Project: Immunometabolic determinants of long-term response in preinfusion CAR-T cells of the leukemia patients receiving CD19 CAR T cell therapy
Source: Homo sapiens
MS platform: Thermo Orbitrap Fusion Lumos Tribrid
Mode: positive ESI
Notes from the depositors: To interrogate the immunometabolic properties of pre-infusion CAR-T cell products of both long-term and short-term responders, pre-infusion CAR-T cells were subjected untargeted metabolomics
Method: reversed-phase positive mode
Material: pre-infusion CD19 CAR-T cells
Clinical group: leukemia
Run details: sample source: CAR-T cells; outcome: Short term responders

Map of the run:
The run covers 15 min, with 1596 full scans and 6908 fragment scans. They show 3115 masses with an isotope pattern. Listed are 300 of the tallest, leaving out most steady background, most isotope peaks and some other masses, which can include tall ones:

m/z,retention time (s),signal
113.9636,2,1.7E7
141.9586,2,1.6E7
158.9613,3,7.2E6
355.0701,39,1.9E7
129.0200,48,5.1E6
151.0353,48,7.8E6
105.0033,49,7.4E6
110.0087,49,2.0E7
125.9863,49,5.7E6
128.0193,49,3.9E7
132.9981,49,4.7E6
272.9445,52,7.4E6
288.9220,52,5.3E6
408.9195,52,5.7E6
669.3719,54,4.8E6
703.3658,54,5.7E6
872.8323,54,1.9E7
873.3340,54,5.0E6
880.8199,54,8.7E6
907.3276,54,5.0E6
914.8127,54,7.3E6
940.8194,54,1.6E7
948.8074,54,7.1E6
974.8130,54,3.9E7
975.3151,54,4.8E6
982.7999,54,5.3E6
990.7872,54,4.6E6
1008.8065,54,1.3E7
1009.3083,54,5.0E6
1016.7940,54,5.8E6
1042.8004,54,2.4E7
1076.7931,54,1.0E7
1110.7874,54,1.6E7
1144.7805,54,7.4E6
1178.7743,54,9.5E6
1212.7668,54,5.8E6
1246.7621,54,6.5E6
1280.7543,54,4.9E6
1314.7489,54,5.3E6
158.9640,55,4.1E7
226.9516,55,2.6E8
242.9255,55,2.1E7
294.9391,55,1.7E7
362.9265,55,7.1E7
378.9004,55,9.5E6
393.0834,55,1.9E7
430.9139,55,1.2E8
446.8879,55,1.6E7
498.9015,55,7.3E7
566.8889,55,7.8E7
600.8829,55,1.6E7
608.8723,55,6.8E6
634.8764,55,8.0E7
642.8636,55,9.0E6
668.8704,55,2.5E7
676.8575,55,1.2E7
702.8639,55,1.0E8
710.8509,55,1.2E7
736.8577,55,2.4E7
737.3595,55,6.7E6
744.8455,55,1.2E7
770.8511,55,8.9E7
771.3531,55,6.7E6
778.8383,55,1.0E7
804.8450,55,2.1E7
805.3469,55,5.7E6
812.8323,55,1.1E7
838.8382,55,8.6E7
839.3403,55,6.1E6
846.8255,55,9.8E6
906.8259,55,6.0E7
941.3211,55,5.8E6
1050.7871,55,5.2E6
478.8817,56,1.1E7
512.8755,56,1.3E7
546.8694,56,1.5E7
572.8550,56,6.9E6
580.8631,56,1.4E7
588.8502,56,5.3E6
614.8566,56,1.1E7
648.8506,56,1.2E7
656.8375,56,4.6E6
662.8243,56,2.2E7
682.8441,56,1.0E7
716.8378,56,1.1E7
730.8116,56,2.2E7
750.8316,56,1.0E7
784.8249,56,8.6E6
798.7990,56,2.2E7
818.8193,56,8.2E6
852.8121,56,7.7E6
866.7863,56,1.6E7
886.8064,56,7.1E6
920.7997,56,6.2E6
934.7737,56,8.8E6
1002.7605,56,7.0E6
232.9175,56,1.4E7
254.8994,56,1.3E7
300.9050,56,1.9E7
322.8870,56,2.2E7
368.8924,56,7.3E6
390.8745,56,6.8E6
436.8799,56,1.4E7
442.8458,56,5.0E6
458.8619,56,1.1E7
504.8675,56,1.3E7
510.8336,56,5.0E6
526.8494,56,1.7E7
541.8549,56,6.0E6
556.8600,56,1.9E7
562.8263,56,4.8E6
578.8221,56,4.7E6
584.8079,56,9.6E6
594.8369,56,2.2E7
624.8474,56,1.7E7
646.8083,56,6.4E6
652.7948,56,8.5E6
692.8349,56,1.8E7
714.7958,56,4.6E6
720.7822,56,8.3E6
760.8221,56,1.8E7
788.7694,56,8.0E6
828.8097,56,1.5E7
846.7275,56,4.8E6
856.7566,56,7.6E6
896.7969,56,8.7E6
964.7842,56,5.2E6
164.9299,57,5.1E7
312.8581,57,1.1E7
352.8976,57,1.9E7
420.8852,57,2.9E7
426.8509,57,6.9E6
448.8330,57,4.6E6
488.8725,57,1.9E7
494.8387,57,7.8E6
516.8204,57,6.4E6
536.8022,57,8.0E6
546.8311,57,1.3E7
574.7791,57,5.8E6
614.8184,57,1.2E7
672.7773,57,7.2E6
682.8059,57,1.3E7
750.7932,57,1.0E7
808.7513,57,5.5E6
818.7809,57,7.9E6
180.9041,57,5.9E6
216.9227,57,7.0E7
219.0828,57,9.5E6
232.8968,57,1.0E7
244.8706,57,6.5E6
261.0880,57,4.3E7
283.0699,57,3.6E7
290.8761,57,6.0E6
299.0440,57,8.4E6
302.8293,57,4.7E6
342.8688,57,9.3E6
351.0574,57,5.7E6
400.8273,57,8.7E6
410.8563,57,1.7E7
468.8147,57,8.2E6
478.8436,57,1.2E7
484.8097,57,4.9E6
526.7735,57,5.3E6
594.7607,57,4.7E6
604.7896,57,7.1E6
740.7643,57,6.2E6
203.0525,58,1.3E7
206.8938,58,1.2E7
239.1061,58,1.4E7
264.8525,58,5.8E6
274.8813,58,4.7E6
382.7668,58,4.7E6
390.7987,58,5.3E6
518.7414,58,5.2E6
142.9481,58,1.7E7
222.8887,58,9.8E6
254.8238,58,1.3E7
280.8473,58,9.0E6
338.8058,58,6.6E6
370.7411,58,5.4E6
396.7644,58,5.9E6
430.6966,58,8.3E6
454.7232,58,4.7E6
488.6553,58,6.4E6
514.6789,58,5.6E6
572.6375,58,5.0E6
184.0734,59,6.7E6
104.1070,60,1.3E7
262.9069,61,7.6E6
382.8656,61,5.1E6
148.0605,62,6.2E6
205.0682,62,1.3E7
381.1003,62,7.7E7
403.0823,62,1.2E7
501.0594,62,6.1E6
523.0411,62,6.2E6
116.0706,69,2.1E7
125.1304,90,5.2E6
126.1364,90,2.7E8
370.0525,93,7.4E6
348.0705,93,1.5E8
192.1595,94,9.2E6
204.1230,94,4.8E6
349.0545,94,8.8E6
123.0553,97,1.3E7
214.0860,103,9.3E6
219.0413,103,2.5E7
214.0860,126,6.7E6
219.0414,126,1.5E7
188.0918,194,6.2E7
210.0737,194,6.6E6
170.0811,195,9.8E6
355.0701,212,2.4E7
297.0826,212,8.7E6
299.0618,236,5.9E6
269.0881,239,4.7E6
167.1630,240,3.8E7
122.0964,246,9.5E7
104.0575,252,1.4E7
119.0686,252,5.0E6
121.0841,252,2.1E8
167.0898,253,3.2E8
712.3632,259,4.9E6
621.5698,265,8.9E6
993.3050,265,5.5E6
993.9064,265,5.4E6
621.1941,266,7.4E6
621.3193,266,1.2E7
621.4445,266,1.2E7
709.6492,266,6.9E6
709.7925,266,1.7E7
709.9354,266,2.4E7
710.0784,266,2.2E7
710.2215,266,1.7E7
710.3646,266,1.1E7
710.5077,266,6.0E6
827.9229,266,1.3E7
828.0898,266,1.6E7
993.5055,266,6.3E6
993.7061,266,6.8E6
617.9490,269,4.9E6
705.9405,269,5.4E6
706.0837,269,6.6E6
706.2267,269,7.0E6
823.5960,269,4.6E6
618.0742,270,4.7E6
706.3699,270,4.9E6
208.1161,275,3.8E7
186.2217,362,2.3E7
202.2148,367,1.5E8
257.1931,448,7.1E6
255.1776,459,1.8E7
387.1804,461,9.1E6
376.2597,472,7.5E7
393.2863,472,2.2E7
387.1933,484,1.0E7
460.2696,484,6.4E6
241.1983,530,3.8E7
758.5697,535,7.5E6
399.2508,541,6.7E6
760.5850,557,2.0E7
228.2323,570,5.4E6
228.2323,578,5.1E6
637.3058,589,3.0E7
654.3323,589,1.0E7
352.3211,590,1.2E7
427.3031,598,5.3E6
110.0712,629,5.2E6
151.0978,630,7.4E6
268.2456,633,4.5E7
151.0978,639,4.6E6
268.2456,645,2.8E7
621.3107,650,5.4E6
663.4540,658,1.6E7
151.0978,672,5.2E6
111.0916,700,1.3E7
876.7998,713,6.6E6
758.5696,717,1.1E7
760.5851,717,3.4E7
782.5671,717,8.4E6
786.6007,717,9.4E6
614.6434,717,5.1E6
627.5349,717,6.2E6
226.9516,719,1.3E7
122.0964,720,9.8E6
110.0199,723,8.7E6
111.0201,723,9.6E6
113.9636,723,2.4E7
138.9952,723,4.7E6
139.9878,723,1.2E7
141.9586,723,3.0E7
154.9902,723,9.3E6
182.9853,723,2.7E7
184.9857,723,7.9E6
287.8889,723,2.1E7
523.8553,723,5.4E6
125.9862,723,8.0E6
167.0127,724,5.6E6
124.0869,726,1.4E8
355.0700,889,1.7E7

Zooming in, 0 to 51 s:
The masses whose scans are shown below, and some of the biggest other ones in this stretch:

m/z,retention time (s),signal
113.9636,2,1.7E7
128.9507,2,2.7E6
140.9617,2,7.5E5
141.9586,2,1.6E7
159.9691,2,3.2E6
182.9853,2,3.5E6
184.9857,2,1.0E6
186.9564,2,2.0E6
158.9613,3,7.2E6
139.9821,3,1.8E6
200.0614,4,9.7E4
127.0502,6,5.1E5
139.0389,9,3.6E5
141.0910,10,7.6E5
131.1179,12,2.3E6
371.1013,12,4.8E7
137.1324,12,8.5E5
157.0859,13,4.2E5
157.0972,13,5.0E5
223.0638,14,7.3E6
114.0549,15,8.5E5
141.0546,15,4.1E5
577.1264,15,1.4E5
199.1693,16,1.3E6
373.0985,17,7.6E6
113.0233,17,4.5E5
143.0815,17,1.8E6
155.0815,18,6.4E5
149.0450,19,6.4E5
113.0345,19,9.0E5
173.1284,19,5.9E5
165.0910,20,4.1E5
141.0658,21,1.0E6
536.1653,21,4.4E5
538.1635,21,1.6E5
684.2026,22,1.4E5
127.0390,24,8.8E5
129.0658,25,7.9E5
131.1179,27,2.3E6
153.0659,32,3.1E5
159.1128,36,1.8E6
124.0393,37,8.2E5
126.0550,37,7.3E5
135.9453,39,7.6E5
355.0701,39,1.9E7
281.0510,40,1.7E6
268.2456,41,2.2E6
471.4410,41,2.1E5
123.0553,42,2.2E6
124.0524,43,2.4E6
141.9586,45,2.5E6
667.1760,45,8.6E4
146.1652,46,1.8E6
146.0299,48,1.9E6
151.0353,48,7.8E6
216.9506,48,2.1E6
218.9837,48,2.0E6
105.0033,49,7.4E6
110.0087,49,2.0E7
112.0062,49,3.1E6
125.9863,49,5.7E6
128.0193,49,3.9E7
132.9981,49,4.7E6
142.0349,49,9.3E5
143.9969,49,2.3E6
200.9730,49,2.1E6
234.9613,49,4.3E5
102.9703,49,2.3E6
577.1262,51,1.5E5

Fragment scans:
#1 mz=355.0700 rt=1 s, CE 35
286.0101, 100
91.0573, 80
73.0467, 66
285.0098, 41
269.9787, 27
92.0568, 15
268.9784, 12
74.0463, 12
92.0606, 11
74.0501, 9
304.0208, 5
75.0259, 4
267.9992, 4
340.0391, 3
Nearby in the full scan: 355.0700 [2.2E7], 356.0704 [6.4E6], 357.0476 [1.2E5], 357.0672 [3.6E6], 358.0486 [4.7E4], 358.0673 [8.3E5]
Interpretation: Reads as siloxane background ion. A better scan would help confirm this.

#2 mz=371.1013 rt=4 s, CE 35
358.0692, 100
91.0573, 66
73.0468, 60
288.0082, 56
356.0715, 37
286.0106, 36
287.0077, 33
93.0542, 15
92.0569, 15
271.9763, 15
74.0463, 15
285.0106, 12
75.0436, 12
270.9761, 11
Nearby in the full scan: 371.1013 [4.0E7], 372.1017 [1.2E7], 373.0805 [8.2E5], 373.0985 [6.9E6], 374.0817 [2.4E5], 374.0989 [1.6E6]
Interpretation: Reads as metal adduct ion.

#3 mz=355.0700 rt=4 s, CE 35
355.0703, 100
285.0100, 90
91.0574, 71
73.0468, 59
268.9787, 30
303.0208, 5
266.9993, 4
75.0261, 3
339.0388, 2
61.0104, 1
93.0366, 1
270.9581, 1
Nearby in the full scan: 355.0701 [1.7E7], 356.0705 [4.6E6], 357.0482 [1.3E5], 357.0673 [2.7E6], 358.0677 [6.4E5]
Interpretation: Reads as siloxane background ion.

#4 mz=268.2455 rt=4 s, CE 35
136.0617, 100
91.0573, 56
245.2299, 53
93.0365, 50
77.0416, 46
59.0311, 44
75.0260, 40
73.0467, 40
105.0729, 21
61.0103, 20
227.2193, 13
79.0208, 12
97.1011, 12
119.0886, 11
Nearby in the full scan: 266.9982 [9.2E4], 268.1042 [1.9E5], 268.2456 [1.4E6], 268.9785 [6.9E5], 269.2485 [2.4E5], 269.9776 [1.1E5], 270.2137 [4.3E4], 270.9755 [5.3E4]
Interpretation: No confident match or formula.

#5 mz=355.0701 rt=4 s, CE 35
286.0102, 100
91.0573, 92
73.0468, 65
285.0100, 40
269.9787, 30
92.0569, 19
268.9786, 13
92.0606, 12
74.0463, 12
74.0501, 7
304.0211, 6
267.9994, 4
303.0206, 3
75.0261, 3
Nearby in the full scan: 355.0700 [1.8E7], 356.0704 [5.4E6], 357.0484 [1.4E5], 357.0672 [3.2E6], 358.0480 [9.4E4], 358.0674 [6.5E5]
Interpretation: Reads as siloxane background ion. A better scan would help confirm this.

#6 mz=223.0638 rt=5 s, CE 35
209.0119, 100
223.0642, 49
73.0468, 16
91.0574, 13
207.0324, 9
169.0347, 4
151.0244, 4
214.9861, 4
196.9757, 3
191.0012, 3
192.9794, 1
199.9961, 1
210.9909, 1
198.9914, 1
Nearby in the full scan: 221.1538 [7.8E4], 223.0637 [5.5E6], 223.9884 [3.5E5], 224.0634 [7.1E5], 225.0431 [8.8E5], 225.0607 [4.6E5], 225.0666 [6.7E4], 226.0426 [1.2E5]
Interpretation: Reads as metal adduct ion.

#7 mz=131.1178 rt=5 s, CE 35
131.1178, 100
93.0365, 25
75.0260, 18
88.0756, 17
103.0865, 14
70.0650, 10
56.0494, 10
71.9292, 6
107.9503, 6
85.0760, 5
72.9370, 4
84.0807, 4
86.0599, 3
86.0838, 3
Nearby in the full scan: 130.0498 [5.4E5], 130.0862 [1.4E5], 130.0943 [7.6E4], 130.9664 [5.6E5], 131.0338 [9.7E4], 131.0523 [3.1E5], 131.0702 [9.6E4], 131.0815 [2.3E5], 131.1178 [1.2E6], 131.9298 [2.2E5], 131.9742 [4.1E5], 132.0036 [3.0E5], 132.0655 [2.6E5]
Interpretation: Ion formula C6H15N2O+; adduct and structure open. May be an in-source fragment. The spectrum may be mixed.
Peaks:
131.1178: precursor
103.0865: C4H11N2O+ loss of C2H4
88.0756: C4H10NO+ loss of C2H5N
86.0599: C4H8NO+ loss of C2H7N
85.0760: C4H9N2+ loss of C2H6O
84.0807: C5H10N+ loss of CH5NO
70.0650: C4H8N+ loss of C2H7NO
56.0494: C3H6N+ loss of C3H9NO

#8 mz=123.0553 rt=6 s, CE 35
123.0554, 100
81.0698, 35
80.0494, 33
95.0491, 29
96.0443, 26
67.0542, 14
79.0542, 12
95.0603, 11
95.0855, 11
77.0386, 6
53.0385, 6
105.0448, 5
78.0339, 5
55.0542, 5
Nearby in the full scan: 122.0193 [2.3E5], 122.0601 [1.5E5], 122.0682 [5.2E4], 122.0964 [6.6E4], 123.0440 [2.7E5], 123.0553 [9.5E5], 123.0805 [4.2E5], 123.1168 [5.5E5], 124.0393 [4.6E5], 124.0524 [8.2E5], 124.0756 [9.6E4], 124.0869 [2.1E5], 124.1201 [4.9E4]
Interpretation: Ion formula C6H7N2O+; adduct and structure open. The spectrum may be mixed.
Peaks:
123.0554: precursor
105.0448: C6H5N2+ loss of H2O
96.0443: C5H6NO+ loss of HCN
95.0603: C5H7N2+ loss of CO
80.0494: C5H6N+ loss of HNCO
78.0339: C5H4N+ loss of CH3NO
67.0542: C5H7+ loss of CN2O
55.0542: C4H7+ loss of C2N2O
53.0385: C4H5+ loss of C2H2N2O

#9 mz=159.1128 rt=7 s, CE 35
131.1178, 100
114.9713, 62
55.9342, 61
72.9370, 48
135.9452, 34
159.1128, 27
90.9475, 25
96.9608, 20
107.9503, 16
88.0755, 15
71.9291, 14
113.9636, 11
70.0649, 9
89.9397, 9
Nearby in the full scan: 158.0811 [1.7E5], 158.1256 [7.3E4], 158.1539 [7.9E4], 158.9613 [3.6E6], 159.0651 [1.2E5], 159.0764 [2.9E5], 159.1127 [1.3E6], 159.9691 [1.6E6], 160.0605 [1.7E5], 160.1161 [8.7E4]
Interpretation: [M+H]+ of C7H14N2O2; a weak lead is 4-(2-hydroxyethyl)piperazine-1-carbaldehyde, O=CN1CCN(CCO)CC1 or something close to it. Some main peaks are unassigned, so the spectrum may be mixed. The spectrum may be mixed.

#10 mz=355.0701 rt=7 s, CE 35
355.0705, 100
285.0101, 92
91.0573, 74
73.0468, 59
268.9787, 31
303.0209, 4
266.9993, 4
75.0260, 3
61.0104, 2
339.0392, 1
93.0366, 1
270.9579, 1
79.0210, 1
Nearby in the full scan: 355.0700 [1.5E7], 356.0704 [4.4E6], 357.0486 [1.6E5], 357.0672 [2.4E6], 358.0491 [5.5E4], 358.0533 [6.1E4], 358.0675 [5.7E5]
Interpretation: Reads as siloxane background ion.

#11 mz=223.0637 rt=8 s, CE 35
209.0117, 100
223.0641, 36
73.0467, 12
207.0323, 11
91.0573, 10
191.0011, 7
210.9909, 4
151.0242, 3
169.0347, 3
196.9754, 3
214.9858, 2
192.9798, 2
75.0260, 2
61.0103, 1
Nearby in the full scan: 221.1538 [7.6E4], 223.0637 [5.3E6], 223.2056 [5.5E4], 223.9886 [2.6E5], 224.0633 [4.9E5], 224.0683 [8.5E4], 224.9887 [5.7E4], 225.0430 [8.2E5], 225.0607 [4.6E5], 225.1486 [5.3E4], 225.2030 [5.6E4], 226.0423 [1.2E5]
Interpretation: Reads as metal adduct ion.

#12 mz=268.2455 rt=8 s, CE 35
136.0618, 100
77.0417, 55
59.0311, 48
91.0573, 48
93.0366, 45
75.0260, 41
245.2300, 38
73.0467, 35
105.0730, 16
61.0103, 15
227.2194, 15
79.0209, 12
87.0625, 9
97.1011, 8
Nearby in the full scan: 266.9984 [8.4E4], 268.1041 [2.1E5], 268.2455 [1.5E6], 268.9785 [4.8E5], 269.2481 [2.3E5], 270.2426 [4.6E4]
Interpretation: No confident match or formula.

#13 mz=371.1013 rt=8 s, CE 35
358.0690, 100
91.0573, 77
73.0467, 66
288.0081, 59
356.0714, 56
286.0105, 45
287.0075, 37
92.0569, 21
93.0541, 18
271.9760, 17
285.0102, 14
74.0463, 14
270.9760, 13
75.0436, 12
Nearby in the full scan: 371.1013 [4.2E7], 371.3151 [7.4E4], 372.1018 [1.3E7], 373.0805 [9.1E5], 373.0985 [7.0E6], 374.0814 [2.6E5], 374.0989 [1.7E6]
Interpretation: Reads as metal adduct ion.

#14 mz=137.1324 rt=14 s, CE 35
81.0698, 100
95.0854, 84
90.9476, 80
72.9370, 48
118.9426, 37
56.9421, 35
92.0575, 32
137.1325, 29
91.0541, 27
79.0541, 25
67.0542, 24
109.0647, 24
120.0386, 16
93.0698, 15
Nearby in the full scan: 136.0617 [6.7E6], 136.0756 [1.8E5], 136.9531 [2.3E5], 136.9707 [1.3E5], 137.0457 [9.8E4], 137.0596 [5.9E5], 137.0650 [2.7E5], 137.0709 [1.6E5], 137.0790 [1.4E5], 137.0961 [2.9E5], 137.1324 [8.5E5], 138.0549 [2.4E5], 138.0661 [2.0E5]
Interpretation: Ion formula C10H17+; adduct and structure open. The spectrum may be mixed.

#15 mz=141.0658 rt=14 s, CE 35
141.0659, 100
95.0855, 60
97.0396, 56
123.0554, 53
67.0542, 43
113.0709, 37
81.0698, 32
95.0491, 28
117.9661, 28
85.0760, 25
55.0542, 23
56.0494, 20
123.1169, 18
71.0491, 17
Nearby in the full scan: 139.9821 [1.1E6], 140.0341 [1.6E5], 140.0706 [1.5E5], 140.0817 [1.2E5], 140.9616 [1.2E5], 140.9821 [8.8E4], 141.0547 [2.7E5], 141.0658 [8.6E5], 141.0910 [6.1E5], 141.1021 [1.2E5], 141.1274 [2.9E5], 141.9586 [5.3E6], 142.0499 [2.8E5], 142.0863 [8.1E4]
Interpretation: Ion formula C6H9N2O2+; adduct and structure open. The spectrum may be mixed.
Peaks:
141.0659: precursor
123.0554: C6H7N2O+ loss of H2O
113.0709: C5H9N2O+ loss of CO
97.0396: C4H5N2O+ loss of C2H4O
85.0760: C4H9N2+ loss of C2O2
71.0491: C4H7O+ loss of C2H2N2O
67.0542: C5H7+ loss of CH2N2O2
56.0494: C3H6N+ loss of C3H3NO2
55.0542: C4H7+ loss of C2H2N2O2

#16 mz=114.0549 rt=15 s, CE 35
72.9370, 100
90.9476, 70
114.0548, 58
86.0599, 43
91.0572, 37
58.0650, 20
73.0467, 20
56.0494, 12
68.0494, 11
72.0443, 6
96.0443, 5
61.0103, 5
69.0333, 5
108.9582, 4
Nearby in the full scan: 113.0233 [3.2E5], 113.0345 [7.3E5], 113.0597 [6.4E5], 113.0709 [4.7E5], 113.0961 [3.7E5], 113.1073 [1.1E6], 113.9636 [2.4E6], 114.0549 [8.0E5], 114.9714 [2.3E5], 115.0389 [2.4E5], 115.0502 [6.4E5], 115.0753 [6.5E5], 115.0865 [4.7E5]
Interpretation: Ion formula C5H8NO2+; adduct and structure open. A better scan would help confirm this. Some main peaks are unassigned, so the spectrum may be mixed. The spectrum may be mixed.

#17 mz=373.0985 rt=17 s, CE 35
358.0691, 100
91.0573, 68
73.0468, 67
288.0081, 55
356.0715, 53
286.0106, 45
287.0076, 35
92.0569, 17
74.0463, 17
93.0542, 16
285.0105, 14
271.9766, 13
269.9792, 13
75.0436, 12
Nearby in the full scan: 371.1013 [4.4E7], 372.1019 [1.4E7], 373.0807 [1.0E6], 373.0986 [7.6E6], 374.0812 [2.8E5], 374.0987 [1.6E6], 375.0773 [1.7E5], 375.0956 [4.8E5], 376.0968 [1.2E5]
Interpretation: Losses from the precursor: NH3 to 356.0715. Fragments with one fitting formula: 93.0542 C3H9O3+, 75.0436 C3H7O2+.

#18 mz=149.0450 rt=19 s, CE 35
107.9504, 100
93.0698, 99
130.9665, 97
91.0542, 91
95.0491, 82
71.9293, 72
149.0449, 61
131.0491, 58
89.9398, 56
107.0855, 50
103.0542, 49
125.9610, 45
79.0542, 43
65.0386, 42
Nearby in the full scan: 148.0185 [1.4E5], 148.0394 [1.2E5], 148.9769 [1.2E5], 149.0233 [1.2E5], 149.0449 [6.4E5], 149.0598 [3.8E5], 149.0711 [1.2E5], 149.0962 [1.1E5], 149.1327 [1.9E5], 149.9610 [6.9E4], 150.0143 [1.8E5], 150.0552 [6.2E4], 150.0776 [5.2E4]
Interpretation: Ion formula probably C5H9O5+. This spectrum alone may not be enough to confirm it. Some main peaks are unassigned, so the spectrum may be mixed. The spectrum may be mixed.

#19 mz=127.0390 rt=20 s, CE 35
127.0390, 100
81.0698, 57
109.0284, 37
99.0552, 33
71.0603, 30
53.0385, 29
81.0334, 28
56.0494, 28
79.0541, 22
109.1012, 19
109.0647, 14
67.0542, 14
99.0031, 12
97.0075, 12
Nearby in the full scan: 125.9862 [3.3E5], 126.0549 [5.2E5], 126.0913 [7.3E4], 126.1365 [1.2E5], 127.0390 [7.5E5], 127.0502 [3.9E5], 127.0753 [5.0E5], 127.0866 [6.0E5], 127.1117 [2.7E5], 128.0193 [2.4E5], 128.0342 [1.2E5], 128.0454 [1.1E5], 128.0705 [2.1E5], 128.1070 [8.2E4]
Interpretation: Ion formula C6H7O3+; adduct and structure open. The spectrum may be mixed.

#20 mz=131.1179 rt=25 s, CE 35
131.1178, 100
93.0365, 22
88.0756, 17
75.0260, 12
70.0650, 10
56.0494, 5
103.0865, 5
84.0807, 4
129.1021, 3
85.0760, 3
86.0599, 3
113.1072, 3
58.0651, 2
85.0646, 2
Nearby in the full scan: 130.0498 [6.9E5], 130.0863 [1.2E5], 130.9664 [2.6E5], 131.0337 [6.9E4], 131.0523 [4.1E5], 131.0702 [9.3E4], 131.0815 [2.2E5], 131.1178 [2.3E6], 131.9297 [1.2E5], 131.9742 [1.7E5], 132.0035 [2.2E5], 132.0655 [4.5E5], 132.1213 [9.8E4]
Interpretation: Ion formula C6H15N2O+; adduct and structure open. May be an in-source fragment.
Peaks:
131.1178: precursor
113.1072: C6H13N2+ loss of H2O
103.0865: C4H11N2O+ loss of C2H4
88.0756: C4H10NO+ loss of C2H5N
86.0599: C4H8NO+ loss of C2H7N
85.0760: C4H9N2+ loss of C2H6O
85.0646: C5H9O+ loss of CH6N2
84.0807: C5H10N+ loss of CH5NO
70.0650: C4H8N+ loss of C2H7NO
58.0651: C3H8N+ loss of C3H7NO
56.0494: C3H6N+ loss of C3H9NO

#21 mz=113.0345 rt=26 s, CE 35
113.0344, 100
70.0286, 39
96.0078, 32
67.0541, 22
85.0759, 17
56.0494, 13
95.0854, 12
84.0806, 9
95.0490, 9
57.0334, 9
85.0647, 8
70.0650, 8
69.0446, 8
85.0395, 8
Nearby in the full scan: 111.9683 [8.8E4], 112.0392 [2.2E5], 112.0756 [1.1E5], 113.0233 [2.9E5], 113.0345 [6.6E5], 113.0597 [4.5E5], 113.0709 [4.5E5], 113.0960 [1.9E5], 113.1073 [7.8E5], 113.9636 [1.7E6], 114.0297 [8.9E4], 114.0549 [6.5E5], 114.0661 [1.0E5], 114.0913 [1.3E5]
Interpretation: Tentatively Uracil, O=c1cc[nH]c(=O)[nH]1 (C4H4N2O2, [M+H]+). The spectrum may be mixed.

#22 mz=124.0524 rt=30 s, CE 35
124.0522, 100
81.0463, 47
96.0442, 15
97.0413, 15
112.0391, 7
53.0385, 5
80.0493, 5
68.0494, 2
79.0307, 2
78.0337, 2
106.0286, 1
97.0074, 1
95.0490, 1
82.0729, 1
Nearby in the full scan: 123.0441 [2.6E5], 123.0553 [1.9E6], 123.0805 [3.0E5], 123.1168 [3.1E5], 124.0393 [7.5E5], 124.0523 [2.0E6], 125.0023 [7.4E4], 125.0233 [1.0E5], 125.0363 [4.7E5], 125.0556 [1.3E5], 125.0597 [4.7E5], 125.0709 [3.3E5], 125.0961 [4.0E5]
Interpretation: Losses from the precursor: HCN to 97.0413, HNCO to 81.0463. Fragments with one fitting formula: 96.0442 C5H6NO+, 80.0493 C5H6N+, 53.0385 C4H5+.

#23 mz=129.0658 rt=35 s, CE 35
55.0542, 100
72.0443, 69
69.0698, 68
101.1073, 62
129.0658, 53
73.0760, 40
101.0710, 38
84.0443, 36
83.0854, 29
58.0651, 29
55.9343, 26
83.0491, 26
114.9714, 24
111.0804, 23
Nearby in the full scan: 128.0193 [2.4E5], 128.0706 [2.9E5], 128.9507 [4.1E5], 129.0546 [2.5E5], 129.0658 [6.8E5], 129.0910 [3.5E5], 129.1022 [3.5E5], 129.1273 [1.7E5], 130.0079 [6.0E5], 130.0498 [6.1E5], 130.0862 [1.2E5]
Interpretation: Losses from the precursor: CO to 101.0710, CH3NO to 84.0443. Candidate ion formulas, none certain: C5H9N2O2+ 0.85. The first would be C5H8N2O2 as [M+H]+. If C5H9N2O2+: fragments: 101.0710 C4H9N2O+, 84.0443 C4H6NO+, 73.0760 C3H9N2+, 72.0443 C3H6NO+, 58.0651 C3H8N+, 55.0542 C4H7+. The spectrum may be mixed.

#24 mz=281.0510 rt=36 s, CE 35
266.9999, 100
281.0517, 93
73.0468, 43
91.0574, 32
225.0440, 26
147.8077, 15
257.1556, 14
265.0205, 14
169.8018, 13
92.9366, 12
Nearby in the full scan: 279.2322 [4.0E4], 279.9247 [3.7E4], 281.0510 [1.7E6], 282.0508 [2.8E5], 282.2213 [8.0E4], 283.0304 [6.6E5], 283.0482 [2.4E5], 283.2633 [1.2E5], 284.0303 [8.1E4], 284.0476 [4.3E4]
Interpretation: Reads as siloxane background ion.

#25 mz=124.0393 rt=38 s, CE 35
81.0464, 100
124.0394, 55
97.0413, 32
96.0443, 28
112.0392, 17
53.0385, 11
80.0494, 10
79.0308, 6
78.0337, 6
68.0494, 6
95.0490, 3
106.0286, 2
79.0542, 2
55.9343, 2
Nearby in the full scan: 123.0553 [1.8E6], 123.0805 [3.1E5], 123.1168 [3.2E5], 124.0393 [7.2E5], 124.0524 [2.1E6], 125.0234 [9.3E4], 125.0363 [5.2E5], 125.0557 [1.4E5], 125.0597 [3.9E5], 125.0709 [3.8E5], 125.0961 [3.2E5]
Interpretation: Ion C6H6NO2+, likely [M+H]+ of C6H5NO2; structure open. The spectrum may be mixed.

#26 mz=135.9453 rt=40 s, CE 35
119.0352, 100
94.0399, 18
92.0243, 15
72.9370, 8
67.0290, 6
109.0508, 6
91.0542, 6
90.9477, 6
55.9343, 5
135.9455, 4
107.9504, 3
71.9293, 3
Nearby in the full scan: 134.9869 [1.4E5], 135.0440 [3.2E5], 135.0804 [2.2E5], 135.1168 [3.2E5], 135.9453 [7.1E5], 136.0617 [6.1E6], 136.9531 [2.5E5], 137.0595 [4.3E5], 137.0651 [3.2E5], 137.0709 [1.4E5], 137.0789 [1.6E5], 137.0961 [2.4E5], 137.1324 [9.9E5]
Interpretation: No annotation. The spectrum may be mixed.

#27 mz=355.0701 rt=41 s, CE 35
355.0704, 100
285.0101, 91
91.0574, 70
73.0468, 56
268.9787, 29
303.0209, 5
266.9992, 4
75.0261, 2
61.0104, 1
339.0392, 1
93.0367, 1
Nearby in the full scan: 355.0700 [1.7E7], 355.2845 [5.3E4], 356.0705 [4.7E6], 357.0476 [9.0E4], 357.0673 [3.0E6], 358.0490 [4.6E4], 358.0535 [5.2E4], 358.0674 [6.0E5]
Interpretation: Reads as siloxane background ion.

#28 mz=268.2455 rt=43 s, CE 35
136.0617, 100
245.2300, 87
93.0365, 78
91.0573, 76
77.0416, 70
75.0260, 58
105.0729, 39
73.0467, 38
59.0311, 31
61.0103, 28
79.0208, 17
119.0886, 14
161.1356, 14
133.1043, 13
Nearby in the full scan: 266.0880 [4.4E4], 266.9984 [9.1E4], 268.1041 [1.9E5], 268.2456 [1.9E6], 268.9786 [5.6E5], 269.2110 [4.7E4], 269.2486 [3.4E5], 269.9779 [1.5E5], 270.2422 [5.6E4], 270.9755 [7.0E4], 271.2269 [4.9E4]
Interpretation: Not annotated.

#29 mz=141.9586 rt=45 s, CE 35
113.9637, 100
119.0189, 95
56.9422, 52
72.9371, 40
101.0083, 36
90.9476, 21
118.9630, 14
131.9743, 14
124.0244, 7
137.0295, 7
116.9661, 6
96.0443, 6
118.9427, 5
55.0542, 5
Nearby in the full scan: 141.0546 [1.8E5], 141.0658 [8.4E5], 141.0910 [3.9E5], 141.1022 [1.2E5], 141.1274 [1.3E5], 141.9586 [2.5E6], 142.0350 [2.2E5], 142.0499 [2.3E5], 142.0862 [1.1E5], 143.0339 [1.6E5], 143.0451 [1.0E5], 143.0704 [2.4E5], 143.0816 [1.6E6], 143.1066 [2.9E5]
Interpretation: Probably not a sample metabolite as such: iron adduct ion, FeC3H4NO2+.

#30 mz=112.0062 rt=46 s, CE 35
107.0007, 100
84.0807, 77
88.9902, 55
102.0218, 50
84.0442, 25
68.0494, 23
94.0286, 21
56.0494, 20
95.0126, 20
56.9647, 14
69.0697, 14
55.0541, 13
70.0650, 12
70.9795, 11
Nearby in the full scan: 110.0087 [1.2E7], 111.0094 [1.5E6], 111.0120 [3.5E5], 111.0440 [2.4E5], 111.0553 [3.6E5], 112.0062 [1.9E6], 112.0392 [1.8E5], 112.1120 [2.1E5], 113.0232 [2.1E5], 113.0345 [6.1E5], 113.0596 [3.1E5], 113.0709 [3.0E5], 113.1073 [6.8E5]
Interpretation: Unassigned.

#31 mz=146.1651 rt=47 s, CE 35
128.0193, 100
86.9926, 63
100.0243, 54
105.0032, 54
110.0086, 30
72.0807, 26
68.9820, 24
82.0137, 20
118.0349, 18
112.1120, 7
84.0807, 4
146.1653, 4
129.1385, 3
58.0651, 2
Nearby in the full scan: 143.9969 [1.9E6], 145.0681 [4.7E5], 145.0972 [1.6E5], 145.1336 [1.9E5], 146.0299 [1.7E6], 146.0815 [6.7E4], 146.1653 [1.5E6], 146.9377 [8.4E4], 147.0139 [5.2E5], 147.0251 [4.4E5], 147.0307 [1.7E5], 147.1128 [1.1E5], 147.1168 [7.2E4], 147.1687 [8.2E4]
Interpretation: Ion formula C7H20N3+; adduct and structure open. Some main peaks are unassigned, so the spectrum may be mixed. The spectrum may be mixed.

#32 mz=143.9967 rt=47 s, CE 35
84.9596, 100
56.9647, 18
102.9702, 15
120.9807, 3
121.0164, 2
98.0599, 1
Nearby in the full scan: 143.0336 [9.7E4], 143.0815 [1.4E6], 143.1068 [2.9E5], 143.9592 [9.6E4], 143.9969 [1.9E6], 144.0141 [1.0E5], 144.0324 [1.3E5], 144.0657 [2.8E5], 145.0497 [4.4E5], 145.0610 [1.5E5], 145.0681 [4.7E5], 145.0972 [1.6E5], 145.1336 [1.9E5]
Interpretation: Reads as inorganic or metal-containing ion.

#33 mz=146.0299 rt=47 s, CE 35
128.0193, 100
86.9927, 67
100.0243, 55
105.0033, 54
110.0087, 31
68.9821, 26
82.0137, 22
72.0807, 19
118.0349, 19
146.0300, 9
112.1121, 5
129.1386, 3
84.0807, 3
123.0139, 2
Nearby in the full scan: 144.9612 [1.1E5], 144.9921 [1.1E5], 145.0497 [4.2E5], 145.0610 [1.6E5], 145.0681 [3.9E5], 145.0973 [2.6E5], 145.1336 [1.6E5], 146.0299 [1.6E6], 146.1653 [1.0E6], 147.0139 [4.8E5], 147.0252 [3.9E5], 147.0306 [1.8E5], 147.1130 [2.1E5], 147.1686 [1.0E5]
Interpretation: Probably not a sample metabolite as such: magnesium adduct ion, MgC3H8NO4+.

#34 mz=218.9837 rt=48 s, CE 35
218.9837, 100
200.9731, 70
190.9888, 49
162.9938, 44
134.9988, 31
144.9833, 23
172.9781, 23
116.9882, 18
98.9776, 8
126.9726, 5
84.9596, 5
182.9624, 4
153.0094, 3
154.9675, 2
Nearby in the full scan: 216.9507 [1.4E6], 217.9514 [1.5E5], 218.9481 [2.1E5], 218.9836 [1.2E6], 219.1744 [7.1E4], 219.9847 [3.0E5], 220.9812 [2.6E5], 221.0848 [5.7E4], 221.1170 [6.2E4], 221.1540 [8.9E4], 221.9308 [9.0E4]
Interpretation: Losses from the precursor: H2O to 200.9731, CO to 190.9888, CH2O2 to 172.9781, C2H2O3 to 144.9833.

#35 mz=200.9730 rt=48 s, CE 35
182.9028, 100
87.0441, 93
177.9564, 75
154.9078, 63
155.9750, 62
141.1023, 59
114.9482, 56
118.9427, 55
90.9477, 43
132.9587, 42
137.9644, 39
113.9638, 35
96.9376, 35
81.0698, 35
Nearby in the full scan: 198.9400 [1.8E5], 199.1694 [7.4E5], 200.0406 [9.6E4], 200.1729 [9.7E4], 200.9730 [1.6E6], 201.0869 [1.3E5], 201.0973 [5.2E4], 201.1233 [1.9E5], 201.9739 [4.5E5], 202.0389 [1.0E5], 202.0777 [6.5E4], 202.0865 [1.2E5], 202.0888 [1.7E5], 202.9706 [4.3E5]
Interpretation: Not annotated.

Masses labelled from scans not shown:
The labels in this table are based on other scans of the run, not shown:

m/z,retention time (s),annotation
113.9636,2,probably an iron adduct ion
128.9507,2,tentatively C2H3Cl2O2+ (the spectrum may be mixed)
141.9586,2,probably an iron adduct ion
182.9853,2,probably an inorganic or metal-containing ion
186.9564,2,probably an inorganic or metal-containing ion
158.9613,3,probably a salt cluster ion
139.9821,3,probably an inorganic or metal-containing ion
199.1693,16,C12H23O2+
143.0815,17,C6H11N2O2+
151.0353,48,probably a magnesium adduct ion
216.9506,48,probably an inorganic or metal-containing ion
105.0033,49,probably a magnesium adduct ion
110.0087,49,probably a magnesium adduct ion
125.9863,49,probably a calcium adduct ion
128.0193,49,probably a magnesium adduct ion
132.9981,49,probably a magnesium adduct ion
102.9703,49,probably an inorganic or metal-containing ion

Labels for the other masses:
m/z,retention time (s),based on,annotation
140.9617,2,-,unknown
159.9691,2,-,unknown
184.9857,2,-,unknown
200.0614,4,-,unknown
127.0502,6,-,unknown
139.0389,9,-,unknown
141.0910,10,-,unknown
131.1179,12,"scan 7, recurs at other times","C6H15N2O+ (the spectrum may be mixed) (perhaps background, or a peak's tail)"
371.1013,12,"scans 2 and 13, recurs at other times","probably a metal adduct ion (perhaps background, or a peak's tail)"
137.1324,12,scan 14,probably C10H17+ (the spectrum may be mixed)
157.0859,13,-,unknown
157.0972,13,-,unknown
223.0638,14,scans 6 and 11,probably a metal adduct ion
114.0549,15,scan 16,probably C5H8NO2+ (the spectrum may be mixed)
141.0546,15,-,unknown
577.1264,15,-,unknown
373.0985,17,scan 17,unknown
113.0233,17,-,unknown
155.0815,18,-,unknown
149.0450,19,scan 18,tentatively C5H9O5+ (the spectrum may be mixed)
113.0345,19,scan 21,"tentatively Uracil, C4H4N2O2 [M+H]+ (the spectrum may be mixed)"
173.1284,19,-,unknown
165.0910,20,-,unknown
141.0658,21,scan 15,C6H9N2O2+ (the spectrum may be mixed)
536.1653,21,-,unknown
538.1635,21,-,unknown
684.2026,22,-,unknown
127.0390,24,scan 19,probably C6H7O3+ (the spectrum may be mixed)
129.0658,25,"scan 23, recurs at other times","unknown (perhaps background, or a peak's tail)"
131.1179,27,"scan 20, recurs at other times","C6H15N2O+ (perhaps background, or a peak's tail)"
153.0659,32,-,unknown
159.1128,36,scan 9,"tentatively 4-(2-hydroxyethyl)piperazine-1-carbaldehyde or an isomer, C7H14N2O2 [M+H]+ (the spectrum may be mixed), usually a lab contaminant"
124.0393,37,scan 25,probably C6H5NO2 [M+H]+ (the spectrum may be mixed)
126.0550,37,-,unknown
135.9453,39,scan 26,unknown
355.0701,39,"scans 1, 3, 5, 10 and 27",probably a siloxane background ion
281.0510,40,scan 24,probably a siloxane background ion
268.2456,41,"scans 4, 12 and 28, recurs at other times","unknown (perhaps background, or a peak's tail)"
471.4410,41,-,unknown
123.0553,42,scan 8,C6H7N2O+ (the spectrum may be mixed)
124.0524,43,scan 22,unknown
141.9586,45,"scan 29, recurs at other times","probably an iron adduct ion (perhaps background, or a peak's tail)"
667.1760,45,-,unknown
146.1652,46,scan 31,probably C7H20N3+ (the spectrum may be mixed)
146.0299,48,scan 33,probably a magnesium adduct ion
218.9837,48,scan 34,unknown
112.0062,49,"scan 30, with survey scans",probably an isotope peak of 110.0087
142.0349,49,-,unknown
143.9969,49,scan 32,probably an inorganic or metal-containing ion
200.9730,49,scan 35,unknown
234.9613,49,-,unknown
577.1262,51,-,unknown